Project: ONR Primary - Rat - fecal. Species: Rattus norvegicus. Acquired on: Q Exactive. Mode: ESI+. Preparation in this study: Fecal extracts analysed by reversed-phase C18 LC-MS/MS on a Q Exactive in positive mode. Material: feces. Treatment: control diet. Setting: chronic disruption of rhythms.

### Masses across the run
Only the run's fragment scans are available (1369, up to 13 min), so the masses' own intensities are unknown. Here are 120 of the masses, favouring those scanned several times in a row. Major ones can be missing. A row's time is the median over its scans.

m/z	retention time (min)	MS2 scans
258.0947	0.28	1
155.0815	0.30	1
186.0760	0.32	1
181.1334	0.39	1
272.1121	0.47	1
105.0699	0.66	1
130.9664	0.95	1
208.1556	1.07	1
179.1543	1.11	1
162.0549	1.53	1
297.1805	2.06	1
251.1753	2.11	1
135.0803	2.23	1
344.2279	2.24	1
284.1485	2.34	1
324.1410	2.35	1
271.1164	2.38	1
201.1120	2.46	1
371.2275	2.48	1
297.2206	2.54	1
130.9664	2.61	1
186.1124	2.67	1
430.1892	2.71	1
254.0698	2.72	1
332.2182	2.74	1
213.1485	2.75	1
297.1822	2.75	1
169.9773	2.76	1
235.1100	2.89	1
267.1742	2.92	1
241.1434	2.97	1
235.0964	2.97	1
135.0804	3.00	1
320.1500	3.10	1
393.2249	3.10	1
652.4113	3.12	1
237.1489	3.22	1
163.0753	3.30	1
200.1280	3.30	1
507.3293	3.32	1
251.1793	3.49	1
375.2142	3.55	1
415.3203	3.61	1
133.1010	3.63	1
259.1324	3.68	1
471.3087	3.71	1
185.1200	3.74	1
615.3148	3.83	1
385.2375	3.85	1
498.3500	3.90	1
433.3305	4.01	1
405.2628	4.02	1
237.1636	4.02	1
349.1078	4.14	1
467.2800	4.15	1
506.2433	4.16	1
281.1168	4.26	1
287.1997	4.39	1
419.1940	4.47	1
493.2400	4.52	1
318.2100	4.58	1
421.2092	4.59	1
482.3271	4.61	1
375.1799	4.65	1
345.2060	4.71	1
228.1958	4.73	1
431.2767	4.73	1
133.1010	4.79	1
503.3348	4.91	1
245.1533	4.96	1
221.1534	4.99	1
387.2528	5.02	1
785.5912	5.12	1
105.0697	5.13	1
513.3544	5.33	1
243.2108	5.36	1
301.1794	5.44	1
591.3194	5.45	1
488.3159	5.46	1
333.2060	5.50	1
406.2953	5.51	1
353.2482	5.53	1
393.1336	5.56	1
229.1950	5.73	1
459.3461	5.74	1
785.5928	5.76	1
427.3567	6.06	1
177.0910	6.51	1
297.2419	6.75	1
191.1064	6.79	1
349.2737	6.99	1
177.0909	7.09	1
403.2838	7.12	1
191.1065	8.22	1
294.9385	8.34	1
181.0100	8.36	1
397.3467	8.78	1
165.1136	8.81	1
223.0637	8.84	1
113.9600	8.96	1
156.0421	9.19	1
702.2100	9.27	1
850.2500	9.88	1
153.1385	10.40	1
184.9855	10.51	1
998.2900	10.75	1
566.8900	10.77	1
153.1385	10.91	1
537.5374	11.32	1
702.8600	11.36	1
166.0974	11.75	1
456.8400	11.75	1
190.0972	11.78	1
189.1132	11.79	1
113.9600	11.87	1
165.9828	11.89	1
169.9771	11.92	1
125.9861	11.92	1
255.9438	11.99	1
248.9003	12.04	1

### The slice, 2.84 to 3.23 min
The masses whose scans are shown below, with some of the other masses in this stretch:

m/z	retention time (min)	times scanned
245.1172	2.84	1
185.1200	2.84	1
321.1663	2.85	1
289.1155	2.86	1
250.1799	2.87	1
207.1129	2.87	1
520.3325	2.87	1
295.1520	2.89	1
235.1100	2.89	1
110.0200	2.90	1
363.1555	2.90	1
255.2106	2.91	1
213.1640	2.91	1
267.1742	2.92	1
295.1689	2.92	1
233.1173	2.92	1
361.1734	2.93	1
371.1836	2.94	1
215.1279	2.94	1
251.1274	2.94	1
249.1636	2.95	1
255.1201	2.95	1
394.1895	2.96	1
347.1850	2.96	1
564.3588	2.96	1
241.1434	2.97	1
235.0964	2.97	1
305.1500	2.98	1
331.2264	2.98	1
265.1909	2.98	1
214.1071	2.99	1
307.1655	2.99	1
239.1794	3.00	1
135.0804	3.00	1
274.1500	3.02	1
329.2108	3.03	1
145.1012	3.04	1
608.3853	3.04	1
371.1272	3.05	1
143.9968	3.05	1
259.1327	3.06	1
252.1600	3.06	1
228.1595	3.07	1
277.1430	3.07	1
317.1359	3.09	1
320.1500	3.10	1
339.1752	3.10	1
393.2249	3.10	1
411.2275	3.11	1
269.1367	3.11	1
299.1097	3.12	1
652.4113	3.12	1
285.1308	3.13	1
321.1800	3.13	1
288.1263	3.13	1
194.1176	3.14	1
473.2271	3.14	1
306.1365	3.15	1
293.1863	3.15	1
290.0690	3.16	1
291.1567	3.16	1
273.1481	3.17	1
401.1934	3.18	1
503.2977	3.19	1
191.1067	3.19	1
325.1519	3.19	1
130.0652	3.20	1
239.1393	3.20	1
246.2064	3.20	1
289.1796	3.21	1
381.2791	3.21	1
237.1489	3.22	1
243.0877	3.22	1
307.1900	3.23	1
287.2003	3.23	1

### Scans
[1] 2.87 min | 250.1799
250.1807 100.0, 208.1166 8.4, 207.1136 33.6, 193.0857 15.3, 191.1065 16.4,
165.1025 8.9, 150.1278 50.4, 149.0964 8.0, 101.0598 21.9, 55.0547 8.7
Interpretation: Composition C15H24NO2+; not identified further. (p = 0.99).
Fragment ions: 55.0547 C4H7+; 101.0598 C5H9O2+; 149.0964 C10H13O+; 150.1278 C10H16N+; 191.1065 C12H15O2+; 250.1807 C15H24NO2+ precursor

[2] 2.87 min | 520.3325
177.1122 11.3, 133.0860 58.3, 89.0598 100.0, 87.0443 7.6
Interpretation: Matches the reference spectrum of undecaethylene glycol. Formula C22H46O12, ion [M+NH4]+, structure OCCOCCOCCOCCOCCOCCOCCOCCOCCOCCOCCO. No standard was run, so an isomer is possible. Class: Organooxygen compounds.
Fragment ions: 87.0443 C4H7O2+; 89.0598 C4H9O2+ from *CCOCCO; 133.0860 C6H13O3+ from *CCOCCOCCO; 177.1122 C8H17O4+ from *CCOCCOCCOCCO

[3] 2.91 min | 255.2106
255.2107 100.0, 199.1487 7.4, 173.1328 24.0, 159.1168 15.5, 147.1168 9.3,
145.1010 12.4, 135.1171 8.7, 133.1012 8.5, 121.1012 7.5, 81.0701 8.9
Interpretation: Composition C19H27+; not identified further. (p = 1.00). Likely class: Steroids and steroid derivatives.
Fragment ions: 81.0701 C6H9+; 121.1012 C9H13+; 133.1012 C10H13+; 135.1171 C10H15+; 145.1010 C11H13+; 147.1168 C11H15+; 159.1168 C12H15+; 173.1328 C13H17+; 199.1487 C15H19+; 255.2107 C19H27+ precursor

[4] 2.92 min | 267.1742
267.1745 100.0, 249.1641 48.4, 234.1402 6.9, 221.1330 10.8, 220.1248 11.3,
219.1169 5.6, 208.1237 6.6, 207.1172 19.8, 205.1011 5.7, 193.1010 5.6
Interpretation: Composition C19H23O+; not identified further. (p = 0.99).
Fragment ions: 193.1010 C15H13+; 205.1011 C16H13+; 207.1172 C16H15+; 219.1169 C17H15+; 220.1248 C17H16+•; 221.1330 C17H17+; 234.1402 C18H18+•; 249.1641 C19H21+; 267.1745 C19H23O+ precursor

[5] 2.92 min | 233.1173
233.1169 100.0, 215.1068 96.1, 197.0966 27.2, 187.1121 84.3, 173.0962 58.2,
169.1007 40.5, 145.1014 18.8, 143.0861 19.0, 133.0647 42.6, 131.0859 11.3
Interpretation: Composition C14H17O3+; not identified further. (p = 1.00).
Fragment ions: 131.0859 C10H11+; 133.0647 C9H9O+; 143.0861 C11H11+; 145.1014 C11H13+; 169.1007 C13H13+; 173.0962 C12H13O+; 187.1121 C13H15O+; 197.0966 C14H13O+; 215.1068 C14H15O2+; 233.1169 C14H17O3+ precursor

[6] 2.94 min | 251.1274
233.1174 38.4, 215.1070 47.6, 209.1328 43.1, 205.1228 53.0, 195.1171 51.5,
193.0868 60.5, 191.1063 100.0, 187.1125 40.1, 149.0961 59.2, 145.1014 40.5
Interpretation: C14H19O4+; most likely C14H18O4 as [M+H]+. No structure assigned. (p = 0.91).
Fragment ions: 145.1014 C11H13+; 149.0961 C10H13O+; 187.1125 C13H15O+; 191.1063 C12H15O2+; 193.0868 C11H13O3+; 205.1228 C13H17O2+; 215.1070 C14H15O2+; 233.1174 C14H17O3+

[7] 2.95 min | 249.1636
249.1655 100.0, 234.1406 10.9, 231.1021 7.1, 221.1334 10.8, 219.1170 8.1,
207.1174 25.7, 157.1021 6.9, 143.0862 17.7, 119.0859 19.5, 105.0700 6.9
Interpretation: Ranked ion formulas (unconfirmed): C19H21+ 0.93. Under C19H21+: assigned ions: 221.1334 C17H17+, 219.1170 C17H15+, 207.1174 C16H15+, 157.1021 C12H13+, 143.0862 C11H11+, 119.0859 C9H11+, 105.0700 C8H9+. Mass differences fit C2H4 to 221.1334, C3H6 to 207.1174.

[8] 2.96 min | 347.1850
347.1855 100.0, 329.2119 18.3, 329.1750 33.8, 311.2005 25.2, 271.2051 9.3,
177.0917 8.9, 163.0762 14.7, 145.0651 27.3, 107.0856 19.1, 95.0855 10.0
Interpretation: Composition C20H27O5+; not identified further. (p = 0.99).
Ranked candidates for C20H26O5 [M+H]+: Macrocalin A, C=C1C(=O)C23CC1CCC2C12COC(O)C1C(C)(C)CCC2OC3=O 0.08; C=C1C(=O)C23CC1CC(O)C2C1(C)CCCC2(C)C(=O)OC(C21)C3O 0.04; something else 0.88
Fragment ions: 95.0855 C7H11+; 107.0856 C8H11+; 145.0651 C10H9O+; 163.0762 C10H11O2+; 177.0917 C11H13O2+; 329.1750 C20H25O4+; 347.1855 C20H27O5+ precursor

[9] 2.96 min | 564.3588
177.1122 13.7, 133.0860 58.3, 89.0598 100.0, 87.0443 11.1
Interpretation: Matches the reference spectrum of dodecaethylene glycol. Formula C24H50O13, ion [M+NH4]+, structure OCCOCCOCCOCCOCCOCCOCCOCCOCCOCCOCCOCCO. Compound class: Organooxygen compounds.
Fragment ions: 87.0443 C4H7O2+; 89.0598 C4H9O2+ from *CCOCCO; 133.0860 C6H13O3+ from *CCOCCOCCO; 177.1122 C8H17O4+ from *CCOCCOCCOCCO

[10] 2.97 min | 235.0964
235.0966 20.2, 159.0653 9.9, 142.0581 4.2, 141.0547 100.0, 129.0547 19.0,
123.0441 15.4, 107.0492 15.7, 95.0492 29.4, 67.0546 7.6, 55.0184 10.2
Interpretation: Composition C13H15O4+; not identified further. (p = 1.00).
Fragment ions: 55.0184 C3H3O+; 67.0546 C5H7+; 95.0492 C6H7O+; 107.0492 C7H7O+; 123.0441 C7H7O2+; 129.0547 C6H9O3+; 141.0547 C7H9O3+; 159.0653 C7H11O4+; 235.0966 C13H15O4+ precursor

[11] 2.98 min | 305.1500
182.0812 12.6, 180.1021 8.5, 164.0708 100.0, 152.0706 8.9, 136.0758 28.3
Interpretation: Composition C16H21N2O4+; not identified further. (p = 1.00). Likely class: Pyridines and derivatives.
Fragment ions: 136.0758 C8H10NO+; 152.0706 C8H10NO2+; 164.0708 C9H10NO2+; 180.1021 C10H14NO2+; 182.0812 C9H12NO3+

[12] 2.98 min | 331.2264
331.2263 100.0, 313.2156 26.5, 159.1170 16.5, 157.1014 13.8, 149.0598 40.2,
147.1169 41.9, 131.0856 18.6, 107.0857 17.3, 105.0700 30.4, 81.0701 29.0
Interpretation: Composition C21H31O3+; not identified further. (p = 1.00).
Fragment ions: 81.0701 C6H9+; 105.0700 C8H9+; 107.0857 C8H11+; 131.0856 C10H11+; 147.1169 C11H15+; 149.0598 C9H9O2+; 157.1014 C12H13+; 159.1170 C12H15+; 313.2156 C21H29O2+; 331.2263 C21H31O3+ precursor

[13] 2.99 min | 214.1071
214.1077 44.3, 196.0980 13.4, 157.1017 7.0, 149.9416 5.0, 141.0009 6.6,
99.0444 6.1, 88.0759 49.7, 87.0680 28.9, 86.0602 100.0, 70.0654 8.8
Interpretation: Composition C10H16NO4+; not identified further. (p = 0.93).
Fragment ions: 70.0654 C4H8N+; 86.0602 C4H8NO+; 88.0759 C4H10NO+; 99.0444 C5H7O2+; 214.1077 C10H16NO4+ precursor

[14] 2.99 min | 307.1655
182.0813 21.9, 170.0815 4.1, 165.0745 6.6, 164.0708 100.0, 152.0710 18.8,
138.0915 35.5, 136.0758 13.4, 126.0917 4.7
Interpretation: Composition C16H23N2O4+; not identified further. (p = 0.99).
Fragment ions: 126.0917 C7H12NO+; 136.0758 C8H10NO+; 138.0915 C8H12NO+; 152.0710 C8H10NO2+; 164.0708 C9H10NO2+; 170.0815 C8H12NO3+; 182.0813 C9H12NO3+

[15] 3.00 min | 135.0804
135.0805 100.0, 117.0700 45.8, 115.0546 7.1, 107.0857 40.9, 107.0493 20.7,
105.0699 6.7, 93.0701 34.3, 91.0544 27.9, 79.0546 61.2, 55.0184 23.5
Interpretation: Composition C9H11O+; not identified further. (p = 1.00).
Ranked candidates for C9H12O2 [M+H-H2O]+: 3a-hydroxy-5,6,7,7a-tetrahydro-4H-inden-1-one, O=C1C=CC2(O)CCCCC12 0.05; 7-hydroxy-3a,4,5,6,7,7a-hexahydroinden-1-one, O=C1C=CC2CCCC(O)C12 0.03; 3-(cyclohexen-1-yl)prop-2-enoic acid, O=C(O)C=CC1=CCCCC1 0.03; something else 0.89
Fragment ions: 55.0184 C3H3O+; 79.0546 C6H7+; 91.0544 C7H7+; 93.0701 C7H9+; 105.0699 C8H9+; 107.0493 C7H7O+; 107.0857 C8H11+; 117.0700 C9H9+; 135.0805 C9H11O+ precursor

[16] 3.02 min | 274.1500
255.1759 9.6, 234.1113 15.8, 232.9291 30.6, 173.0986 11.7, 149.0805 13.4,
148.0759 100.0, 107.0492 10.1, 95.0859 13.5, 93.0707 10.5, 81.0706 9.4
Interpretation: Not annotated.

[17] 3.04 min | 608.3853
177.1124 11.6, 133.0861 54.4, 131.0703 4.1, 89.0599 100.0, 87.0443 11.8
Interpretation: Formula C26H54O14, ion [M+NH4]+. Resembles HO-PEG13-OH (OCCOCCOCCOCCOCCOCCOCCOCCOCCOCCOCCOCCOCCO) but not peak for peak; possibly an isomer.
Fragment ions: 87.0443 C4H7O2+; 89.0599 C4H9O2+; 133.0861 C6H13O3+; 177.1124 C8H17O4+

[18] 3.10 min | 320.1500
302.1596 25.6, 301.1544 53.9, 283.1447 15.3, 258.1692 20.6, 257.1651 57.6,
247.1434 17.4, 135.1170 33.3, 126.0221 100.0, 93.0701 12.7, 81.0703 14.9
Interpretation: Small ions: 135.1170 C10H15+, 93.0701 C7H9+, 81.0703 C6H9+.

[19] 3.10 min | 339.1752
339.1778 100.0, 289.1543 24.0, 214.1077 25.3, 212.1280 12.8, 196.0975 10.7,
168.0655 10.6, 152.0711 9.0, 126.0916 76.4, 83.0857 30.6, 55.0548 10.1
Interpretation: Ranked ion formulas (unconfirmed): C13H27N2O8+ 0.63. Under C13H27N2O8+: peaks explained: 214.1077 C10H16NO4+, 212.1280 C11H18NO3+, 196.0975 C10H14NO3+, 168.0655 C8H10NO3+, 152.0711 C8H10NO2+, 126.0916 C7H12NO+, 83.0857 C6H11+, 55.0548 C4H7+.

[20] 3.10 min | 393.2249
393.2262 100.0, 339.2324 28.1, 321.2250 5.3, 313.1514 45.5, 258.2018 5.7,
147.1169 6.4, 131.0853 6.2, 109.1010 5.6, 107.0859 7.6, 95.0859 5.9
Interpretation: Ion formula probably C20H34NaO6+. This scan alone may not settle the call.

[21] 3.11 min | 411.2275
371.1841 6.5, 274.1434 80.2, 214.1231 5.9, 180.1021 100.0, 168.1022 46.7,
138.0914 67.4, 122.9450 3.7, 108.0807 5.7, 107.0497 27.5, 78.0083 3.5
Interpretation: C24H31N2O4+; most likely C24H30N2O4 as [M+H]+. No structure assigned. (p = 0.88).
Fragment ions: 107.0497 C7H7O+; 108.0807 C7H10N+; 138.0914 C8H12NO+; 168.1022 C9H14NO2+; 180.1021 C10H14NO2+; 214.1231 C14H16NO+; 274.1434 C16H20NO3+

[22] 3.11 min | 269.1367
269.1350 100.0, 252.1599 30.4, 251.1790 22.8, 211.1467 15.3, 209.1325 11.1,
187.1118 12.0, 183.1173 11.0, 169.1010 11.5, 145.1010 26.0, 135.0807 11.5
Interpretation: Ion formula probably C12H22NaO5+. This spectrum alone may not be enough to confirm it.

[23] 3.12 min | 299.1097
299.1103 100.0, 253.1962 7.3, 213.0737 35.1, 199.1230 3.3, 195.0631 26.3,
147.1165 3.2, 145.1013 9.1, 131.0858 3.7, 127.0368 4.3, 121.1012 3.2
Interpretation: Tentatively 3R-[3R-(3R-Hydroxybutyryloxy)-butyryloxy)buteric acid, CC(O)CC(=O)OC(C)CC(=O)OC(C)CC(=O)O (C12H20O7, [M+Na]+). This scan alone may not settle the call. (p = 0.52).
Ranked candidates for C12H20O7 [M+Na]+: 3R-[3R-(3R-Hydroxybutyryloxy)-butyryloxy)buteric acid, CC(O)CC(=O)OC(C)CC(=O)OC(C)CC(=O)O 0.52; 2-[3-(4-hydroxybutanoyloxy)butanoyloxy]butanoic acid, CCC(OC(=O)CC(C)OC(=O)CCCO)C(=O)O 0.03; something else 0.45
Fragment ions: 121.1012 C9H13+; 127.0368 C4H8NaO3+; 131.0858 C10H11+; 145.1013 C11H13+; 147.1165 C11H15+; 195.0631 C8H12NaO4+; 213.0737 C8H14NaO5+; 299.1103 C12H20NaO7+ precursor

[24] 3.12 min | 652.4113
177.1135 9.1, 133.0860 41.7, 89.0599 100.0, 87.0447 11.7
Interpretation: Likely HO-PEG14-OH, OCCOCCOCCOCCOCCOCCOCCOCCOCCOCCOCCOCCOCCOCCO (C28H58O15, [M+NH4]+). (p = 0.86). Likely class: Organooxygen compounds.
Ranked candidates for C28H58O15 [M+NH4]+: HO-PEG14-OH, OCCOCCOCCOCCOCCOCCOCCOCCOCCOCCOCCOCCOCCOCCO 0.86; something else 0.14
Fragment ions: 87.0447 C4H7O2+; 89.0599 C4H9O2+ from *CCOCCO; 133.0860 C6H13O3+ from *CCOCCOCCO

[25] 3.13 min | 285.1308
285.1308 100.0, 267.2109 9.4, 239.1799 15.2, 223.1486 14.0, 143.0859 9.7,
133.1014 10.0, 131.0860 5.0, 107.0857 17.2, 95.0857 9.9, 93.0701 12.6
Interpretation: Small ions: 143.0859 C11H11+, 133.1014 C10H13+, 131.0860 C10H11+, 107.0857 C8H11+, 95.0857 C7H11+, 93.0701 C7H9+.

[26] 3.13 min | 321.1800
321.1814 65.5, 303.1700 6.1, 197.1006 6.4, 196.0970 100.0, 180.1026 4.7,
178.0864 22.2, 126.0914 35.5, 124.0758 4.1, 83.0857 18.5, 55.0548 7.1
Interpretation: Ion formula probably C17H25N2O4+. (p = 0.81).
Fragment ions: 55.0548 C4H7+; 83.0857 C6H11+; 124.0758 C7H10NO+; 126.0914 C7H12NO+; 178.0864 C10H12NO2+; 180.1026 C10H14NO2+; 196.0970 C10H14NO3+; 303.1700 C17H23N2O3+; 321.1814 C17H25N2O4+ precursor

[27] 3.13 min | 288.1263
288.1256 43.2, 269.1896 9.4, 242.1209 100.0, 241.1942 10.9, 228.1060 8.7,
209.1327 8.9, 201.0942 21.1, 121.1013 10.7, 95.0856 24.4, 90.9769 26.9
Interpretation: Ion formula probably C13H22NO4S+. (p = 0.72).
Fragment ions: 95.0856 C7H11+; 121.1013 C9H13+; 201.0942 C10H17O2S+; 228.1060 C11H18NO2S+; 242.1209 C12H20NO2S+; 288.1256 C13H22NO4S+ precursor

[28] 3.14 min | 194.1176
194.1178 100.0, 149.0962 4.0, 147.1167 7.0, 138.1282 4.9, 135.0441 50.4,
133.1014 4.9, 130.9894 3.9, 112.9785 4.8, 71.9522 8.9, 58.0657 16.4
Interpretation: Composition C11H16NO2+; not identified further. This scan alone may not settle the call. (p = 0.95).
Ranked candidates for C11H16NO2 [M]+: (4-carboxyphenyl)methyl-trimethylazanium, C[N+](C)(C)Cc1ccc(C(=O)O)cc1 0.21; something else 0.79
Fragment ions: 58.0657 C3H8N+; 133.1014 C10H13+; 135.0441 C8H7O2+; 138.1282 C9H16N+; 149.0962 C10H13O+; 194.1178 C11H16NO2+ precursor

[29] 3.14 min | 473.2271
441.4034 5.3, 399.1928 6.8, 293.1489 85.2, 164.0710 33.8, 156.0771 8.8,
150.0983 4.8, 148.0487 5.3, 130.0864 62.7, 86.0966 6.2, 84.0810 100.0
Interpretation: Ranked ion formulas (unconfirmed): C25H33N2O7+ 0.27. Small ions: 156.0771 C6H10N3O2+, 130.0864 C6H12NO2+, 86.0966 C5H12N+, 84.0810 C5H10N+.

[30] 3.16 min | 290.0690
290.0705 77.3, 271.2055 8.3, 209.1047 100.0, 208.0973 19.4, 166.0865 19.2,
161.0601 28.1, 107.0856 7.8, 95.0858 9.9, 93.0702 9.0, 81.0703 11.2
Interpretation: Ranked ion formulas (unconfirmed): C11H16NO6S+ 0.67. If right, neutral C11H15NO6S, [M+H]+. Under C11H16NO6S+: fragments: 208.0973 C11H14NO3+, 166.0865 C9H12NO2+, 161.0601 C10H9O2+, 107.0856 C8H11+, 95.0858 C7H11+, 93.0702 C7H9+, 81.0703 C6H9+.

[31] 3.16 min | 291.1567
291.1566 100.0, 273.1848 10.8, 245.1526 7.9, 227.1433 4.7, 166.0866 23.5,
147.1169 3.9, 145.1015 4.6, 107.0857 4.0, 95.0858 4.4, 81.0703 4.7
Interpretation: Ion formula probably C15H24NaO4+. This spectrum alone may not be enough to confirm it.

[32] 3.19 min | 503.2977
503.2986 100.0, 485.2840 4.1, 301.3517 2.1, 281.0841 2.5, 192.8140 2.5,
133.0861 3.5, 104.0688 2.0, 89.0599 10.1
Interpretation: Ion formula probably C27H44NaO7+. (p = 0.62).
Ranked candidates for C27H44O7 [M+Na]+: Ecdysterone, CC(C)(O)CCC(O)C(C)(O)C1CCC2(O)C3=CC(=O)C4CC(O)C(O)CC4(C)C3CCC12C 0.30; something else 0.70

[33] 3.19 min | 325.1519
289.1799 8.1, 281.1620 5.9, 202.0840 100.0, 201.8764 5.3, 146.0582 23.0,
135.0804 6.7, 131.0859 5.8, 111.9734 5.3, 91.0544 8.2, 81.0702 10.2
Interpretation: Ion formula probably C17H22N2NaO3+. This scan alone may not settle the call. (p = 0.73).
Fragment ions: 81.0702 C6H9+; 91.0544 C7H7+; 131.0859 C10H11+; 135.0804 C9H11O+; 146.0582 C7H9NNaO+; 202.0840 C10H13NNaO2+; 281.1620 C16H22N2NaO+

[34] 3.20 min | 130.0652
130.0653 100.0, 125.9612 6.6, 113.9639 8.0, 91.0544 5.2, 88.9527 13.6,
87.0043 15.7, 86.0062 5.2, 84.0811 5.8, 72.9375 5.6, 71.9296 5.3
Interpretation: Ion formula probably C9H8N+. Another ion of the same compound would help confirm this.

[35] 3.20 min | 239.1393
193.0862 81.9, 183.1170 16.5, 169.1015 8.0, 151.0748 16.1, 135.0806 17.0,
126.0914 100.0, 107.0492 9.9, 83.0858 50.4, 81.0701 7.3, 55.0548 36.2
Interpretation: C12H19N2O3+; most likely C12H18N2O3 as [M+H]+. No structure assigned. This scan alone may not settle the call. (p = 0.81).
Fragment ions: 55.0548 C4H7+; 81.0701 C6H9+; 83.0858 C6H11+; 107.0492 C7H7O+; 126.0914 C7H12NO+; 135.0806 C9H11O+; 151.0748 C9H11O2+; 193.0862 C11H13O3+

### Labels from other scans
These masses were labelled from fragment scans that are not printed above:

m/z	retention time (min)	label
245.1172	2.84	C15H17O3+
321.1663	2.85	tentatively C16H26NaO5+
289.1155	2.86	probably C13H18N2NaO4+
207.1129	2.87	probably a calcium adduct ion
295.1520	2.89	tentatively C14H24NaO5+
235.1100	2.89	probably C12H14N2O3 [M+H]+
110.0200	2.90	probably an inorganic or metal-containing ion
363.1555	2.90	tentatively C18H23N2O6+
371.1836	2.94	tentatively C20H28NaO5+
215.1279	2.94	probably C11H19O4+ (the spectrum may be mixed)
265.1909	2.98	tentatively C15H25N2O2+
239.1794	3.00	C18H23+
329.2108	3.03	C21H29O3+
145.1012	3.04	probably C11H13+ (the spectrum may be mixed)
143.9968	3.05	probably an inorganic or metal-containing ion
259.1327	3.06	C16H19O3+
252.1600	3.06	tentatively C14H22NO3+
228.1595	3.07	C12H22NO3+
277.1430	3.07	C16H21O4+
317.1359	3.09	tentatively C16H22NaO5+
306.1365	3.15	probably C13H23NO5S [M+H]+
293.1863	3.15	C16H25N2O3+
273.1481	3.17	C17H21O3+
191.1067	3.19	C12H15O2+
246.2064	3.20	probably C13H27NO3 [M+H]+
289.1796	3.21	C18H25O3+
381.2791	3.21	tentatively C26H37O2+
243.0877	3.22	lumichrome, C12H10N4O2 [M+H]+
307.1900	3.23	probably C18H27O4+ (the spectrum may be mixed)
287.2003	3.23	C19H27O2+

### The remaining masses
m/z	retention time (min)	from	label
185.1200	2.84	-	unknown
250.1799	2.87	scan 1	C15H24NO2+
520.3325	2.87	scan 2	putatively undecaethylene glycol, C22H46O12 [M+NH4]+, usually a lab contaminant
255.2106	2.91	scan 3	C19H27+
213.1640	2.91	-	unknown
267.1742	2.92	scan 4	C19H23O+
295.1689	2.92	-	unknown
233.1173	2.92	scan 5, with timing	probably [M+H-H2O]+ of the molecule that gives 251.1274 (C14H18O4)
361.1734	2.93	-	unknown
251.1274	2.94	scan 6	probably C14H18O4 [M+H]+
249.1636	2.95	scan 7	unknown
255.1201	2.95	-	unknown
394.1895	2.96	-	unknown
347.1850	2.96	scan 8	C20H27O5+
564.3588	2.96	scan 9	putatively dodecaethylene glycol, C24H50O13 [M+NH4]+, usually a lab contaminant
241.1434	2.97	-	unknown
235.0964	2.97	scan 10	C13H15O4+
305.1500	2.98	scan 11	C16H21N2O4+
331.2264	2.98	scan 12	C21H31O3+
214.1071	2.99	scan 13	C10H16NO4+
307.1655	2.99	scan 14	C16H23N2O4+
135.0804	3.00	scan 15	C9H11O+
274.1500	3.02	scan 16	unknown
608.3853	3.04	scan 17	tentatively HO-PEG13-OH or an isomer, C26H54O14 [M+NH4]+, usually a lab contaminant
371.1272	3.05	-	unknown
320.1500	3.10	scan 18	unknown
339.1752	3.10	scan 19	unknown
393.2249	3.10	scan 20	tentatively C20H34NaO6+
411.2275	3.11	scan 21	probably C24H30N2O4 [M+H]+
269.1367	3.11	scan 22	tentatively C12H22NaO5+
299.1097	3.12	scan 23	tentatively 3R-[3R-(3R-Hydroxybutyryloxy)-butyryloxy)buteric acid, C12H20O7 [M+Na]+
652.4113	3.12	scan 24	likely HO-PEG14-OH, C28H58O15 [M+NH4]+, usually a lab contaminant
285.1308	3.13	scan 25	unknown
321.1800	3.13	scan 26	tentatively C17H25N2O4+
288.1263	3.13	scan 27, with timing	probably [M+H-H2O]+ of the molecule that gives 306.1365 (C13H23NO5S)
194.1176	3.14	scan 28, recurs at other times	probably C11H16NO2+ (perhaps background, or a peak's tail)
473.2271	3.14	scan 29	unknown
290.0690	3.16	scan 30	unknown
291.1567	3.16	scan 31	tentatively C15H24NaO4+
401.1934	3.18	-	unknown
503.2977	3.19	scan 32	tentatively C27H44NaO7+
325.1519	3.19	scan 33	tentatively C17H22N2NaO3+
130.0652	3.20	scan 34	tentatively C9H8N+
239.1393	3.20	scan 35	probably C12H18N2O3 [M+H]+
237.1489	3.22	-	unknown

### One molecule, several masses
- At 2.94 min, 2 masses probably come from one molecule, C14H18O4: 251.1274 [M+H]+ and 233.1173 [M+H-H2O]+.
- At 3.15 min, 2 masses probably come from one molecule, C13H23NO5S: 306.1365 [M+H]+ and 288.1263 [M+H-H2O]+.